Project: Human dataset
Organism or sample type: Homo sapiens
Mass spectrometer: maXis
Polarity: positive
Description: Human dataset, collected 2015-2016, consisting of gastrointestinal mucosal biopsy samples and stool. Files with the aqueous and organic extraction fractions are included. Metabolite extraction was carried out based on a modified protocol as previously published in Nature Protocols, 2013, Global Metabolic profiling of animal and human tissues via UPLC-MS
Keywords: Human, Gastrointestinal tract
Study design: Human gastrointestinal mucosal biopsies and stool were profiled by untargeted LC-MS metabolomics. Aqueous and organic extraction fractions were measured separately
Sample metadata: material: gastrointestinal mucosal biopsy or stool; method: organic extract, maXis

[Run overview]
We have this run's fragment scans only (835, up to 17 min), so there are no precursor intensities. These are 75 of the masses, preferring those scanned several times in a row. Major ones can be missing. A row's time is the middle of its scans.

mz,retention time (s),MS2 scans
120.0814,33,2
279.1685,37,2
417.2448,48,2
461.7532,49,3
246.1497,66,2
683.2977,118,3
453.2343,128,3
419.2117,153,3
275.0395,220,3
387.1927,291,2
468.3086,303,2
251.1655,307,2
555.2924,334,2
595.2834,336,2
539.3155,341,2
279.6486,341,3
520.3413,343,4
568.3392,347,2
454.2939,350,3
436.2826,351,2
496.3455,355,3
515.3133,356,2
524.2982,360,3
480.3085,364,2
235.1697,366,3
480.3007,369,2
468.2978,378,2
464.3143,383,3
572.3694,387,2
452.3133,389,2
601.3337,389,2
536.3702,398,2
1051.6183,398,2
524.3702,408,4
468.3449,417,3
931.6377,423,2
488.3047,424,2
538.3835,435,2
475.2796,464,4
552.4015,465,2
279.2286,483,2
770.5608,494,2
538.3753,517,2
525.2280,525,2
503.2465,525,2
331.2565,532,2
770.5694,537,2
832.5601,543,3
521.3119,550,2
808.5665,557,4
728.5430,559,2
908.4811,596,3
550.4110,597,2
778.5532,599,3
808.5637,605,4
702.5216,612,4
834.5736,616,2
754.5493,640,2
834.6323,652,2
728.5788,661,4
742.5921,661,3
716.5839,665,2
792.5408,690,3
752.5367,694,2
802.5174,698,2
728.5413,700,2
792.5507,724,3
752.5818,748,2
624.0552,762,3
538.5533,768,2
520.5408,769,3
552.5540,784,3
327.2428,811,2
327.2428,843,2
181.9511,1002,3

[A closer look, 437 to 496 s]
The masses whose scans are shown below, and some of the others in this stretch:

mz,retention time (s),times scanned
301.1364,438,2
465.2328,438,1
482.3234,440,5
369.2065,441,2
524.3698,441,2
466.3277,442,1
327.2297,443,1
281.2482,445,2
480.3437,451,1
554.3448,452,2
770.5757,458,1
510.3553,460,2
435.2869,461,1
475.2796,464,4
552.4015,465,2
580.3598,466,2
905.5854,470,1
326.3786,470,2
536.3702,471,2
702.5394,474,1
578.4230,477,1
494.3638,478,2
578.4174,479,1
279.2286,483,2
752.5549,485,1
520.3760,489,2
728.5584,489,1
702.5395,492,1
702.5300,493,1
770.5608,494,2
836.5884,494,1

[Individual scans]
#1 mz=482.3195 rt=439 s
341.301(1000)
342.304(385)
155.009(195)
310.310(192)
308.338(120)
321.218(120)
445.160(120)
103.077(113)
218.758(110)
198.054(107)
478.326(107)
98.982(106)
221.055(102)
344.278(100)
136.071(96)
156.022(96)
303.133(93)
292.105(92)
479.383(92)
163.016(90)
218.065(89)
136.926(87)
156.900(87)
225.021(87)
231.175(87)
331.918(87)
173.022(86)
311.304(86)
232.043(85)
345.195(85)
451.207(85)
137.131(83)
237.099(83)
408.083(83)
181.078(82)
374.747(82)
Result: Neutral losses: C2H8NO4P to 341.301. Low-mass fragments fit 103.077 C5H11O2+. No formula scored well. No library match.

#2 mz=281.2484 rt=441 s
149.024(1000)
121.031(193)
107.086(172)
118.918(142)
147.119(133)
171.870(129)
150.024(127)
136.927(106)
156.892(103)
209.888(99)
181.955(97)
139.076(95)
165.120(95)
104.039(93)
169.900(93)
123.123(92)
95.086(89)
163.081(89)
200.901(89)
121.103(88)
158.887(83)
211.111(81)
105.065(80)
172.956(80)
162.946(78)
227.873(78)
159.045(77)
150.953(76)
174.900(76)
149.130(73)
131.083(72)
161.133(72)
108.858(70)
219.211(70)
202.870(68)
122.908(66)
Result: Best ion formula, uncertain: C18H33O2+. A better scan would help confirm this. Some main peaks are unassigned, so the spectrum may be mixed.

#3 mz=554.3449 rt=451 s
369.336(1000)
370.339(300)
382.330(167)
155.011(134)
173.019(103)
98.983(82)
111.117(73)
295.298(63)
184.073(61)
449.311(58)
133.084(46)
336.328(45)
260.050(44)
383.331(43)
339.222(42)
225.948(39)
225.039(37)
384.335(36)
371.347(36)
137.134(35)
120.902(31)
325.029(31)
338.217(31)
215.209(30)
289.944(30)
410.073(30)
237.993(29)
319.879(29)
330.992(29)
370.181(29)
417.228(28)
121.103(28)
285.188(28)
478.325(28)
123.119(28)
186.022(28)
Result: Likely the lipid LPS 20:0 (C26H52NO9P, [M+H]+). Estimated probability 0.74.

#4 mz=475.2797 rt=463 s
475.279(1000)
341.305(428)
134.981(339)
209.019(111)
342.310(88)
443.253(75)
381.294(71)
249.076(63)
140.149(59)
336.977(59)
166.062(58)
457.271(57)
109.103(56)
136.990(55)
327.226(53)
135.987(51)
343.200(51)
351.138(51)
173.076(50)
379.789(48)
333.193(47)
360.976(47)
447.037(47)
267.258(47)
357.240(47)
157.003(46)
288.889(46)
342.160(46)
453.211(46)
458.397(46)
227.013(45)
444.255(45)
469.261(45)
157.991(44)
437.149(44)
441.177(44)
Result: Neutral losses: H2O to 457.271, CH4O to 443.253. Tentatively CCCCCCCCCCCCCCCCCC(=O)OCC(O)COP(=O)(O)OC or a related isomer (C22H45O7P, [M+Na]+).

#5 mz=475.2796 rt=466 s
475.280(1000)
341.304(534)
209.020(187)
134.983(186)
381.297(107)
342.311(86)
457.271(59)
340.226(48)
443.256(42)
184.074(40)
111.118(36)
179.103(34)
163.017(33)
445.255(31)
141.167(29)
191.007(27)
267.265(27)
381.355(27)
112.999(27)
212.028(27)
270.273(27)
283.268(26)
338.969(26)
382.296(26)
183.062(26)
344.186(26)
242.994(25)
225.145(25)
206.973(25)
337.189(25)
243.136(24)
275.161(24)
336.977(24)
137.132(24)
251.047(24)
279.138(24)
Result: Neutral losses: H2O to 457.271. Tentatively CCCCCCCCCCCCCCCCCC(=O)OCC(O)COP(=O)(O)OC or a related isomer (C22H45O7P, [M+Na]+). Estimated probability 0.67.

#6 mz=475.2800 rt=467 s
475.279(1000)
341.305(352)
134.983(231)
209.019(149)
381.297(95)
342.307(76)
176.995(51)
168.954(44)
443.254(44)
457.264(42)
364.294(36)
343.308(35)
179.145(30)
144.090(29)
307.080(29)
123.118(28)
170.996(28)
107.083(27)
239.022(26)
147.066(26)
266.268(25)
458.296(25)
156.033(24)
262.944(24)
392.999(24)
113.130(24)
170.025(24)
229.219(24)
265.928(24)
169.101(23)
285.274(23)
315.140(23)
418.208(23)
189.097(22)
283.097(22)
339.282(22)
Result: Neutral losses: CH4O to 443.254. Tentatively CCCCCCCCCCCCCCCCCC(=O)OCC(O)COP(=O)(O)OC or a related isomer (C22H45O7P, [M+Na]+). Estimated probability 0.67.

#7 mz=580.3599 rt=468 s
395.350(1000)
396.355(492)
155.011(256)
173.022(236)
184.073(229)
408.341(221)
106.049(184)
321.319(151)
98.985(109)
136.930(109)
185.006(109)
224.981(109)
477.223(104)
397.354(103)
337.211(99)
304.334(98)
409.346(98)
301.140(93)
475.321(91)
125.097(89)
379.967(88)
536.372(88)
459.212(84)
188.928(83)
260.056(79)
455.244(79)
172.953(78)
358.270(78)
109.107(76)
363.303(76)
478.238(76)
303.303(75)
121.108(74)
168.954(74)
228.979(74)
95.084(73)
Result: Tentatively the lipid LPS 22:1 (C28H54NO9P, [M+H]+). Estimated probability 0.67.

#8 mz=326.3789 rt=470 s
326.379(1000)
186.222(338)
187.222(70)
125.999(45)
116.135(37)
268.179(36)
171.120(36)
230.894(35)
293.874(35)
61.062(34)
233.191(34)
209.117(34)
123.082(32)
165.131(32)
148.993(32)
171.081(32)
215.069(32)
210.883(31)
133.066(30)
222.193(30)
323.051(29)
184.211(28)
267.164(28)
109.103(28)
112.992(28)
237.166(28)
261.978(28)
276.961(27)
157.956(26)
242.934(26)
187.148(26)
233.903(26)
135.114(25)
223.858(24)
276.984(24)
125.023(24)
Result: Tentatively Didecyl-dimethylammonium, CCCCCCCCCC[N+](C)(C)CCCCCCCCCC or a related isomer (C22H48N, [M]+).

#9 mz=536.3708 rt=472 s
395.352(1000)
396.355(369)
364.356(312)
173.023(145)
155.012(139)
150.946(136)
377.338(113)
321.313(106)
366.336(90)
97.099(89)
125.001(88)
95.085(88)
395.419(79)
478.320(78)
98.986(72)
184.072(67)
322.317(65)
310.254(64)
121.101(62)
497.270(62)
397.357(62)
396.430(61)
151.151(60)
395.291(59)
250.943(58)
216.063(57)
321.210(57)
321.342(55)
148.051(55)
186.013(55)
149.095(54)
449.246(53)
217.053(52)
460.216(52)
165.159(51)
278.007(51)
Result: Neutral losses: C2H8NO4P to 395.352. Best ion formula, uncertain: C27H55NO7P+. Estimated probability 0.80.

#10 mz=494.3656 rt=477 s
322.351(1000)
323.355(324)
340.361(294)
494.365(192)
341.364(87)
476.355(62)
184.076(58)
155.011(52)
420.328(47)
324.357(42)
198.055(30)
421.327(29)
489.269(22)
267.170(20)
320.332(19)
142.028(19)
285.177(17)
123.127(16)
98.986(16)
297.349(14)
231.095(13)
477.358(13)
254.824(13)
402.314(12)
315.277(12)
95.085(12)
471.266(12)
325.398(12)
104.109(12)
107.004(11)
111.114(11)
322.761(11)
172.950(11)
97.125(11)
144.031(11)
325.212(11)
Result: The ion is C25H53NO6P+. A better scan would help confirm this.

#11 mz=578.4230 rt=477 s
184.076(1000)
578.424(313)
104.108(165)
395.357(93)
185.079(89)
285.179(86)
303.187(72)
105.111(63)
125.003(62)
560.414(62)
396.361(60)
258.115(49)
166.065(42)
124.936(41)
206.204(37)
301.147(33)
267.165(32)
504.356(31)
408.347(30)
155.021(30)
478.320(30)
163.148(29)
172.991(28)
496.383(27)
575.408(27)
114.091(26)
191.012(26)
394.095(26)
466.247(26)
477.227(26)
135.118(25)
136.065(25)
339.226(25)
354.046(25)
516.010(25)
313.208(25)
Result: Tentatively the lipid LPC 22:1 (C30H60NO7P, [M+H]+). Estimated probability 0.59.

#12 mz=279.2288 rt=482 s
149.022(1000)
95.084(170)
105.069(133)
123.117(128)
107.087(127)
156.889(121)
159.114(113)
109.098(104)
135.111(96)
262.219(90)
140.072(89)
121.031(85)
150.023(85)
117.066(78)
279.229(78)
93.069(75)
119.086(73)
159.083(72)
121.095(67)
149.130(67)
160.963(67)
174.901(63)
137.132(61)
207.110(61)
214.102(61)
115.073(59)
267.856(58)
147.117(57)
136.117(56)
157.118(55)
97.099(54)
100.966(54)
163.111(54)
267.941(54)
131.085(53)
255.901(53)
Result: No formula scored well. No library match.

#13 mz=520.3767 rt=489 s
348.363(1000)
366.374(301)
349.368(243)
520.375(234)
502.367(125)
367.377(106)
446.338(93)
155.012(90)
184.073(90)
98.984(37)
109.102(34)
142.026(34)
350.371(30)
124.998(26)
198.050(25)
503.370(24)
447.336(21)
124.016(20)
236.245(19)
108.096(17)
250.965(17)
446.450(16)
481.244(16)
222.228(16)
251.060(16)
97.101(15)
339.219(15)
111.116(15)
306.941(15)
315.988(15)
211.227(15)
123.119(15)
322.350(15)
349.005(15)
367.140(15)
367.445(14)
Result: Neutral losses: H2O to 502.367. Likely the lipid LPE O-22:2 (C27H54NO6P, [M+H]+). Estimated probability 0.87.

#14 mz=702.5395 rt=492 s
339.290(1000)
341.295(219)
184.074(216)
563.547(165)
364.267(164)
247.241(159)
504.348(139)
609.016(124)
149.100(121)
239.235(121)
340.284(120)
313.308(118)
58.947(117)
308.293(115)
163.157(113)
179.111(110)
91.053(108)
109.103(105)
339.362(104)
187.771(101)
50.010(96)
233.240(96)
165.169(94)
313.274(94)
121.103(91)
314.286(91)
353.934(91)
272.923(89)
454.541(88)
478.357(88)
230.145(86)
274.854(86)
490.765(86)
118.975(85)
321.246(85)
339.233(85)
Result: Best ion formula, uncertain: C39H77NO7P+. Estimated probability 0.61.

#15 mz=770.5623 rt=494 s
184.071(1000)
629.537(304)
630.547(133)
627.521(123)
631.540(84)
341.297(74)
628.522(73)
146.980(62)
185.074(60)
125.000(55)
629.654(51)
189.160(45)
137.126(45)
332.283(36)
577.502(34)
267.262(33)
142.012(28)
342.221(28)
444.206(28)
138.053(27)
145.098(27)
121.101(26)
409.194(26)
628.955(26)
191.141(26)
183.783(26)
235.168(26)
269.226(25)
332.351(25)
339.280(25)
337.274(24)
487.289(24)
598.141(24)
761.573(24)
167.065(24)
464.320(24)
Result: Best ion formula, uncertain: C43H81NO8P+. A better scan would help confirm this.

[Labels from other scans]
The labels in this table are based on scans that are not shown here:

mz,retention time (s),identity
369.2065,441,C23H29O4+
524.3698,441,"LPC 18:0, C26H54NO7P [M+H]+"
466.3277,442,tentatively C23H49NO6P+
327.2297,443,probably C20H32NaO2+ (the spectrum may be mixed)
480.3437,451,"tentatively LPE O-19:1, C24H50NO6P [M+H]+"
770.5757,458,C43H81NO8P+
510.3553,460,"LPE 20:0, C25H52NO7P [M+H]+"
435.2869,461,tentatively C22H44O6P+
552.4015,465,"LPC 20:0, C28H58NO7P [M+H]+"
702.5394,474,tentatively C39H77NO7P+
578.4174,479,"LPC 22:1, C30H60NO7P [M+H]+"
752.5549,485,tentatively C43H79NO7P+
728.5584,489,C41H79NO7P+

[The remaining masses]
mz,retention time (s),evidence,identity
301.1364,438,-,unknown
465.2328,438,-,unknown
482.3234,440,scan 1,unknown
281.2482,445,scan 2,tentatively C18H33O2+ (the spectrum may be mixed)
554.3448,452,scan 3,"likely LPS 20:0, C26H52NO9P [M+H]+"
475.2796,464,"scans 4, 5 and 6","tentatively CCCCCCCCCCCCCCCCCC(=O)OCC(O)COP(=O)(O)OC or an isomer, C22H45O7P [M+Na]+"
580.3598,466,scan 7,"tentatively LPS 22:1, C28H54NO9P [M+H]+"
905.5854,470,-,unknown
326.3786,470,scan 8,"tentatively Didecyl-dimethylammonium or an isomer, C22H48N [M]+, usually a lab contaminant"
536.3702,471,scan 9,tentatively C27H55NO7P+
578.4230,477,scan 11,"tentatively LPC 22:1, C30H60NO7P [M+H]+"
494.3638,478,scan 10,probably C25H53NO6P+
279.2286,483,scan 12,unknown
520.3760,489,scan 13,"likely LPE O-22:2, C27H54NO6P [M+H]+"
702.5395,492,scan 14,tentatively C39H77NO7P+
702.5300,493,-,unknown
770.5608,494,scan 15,tentatively C43H81NO8P+
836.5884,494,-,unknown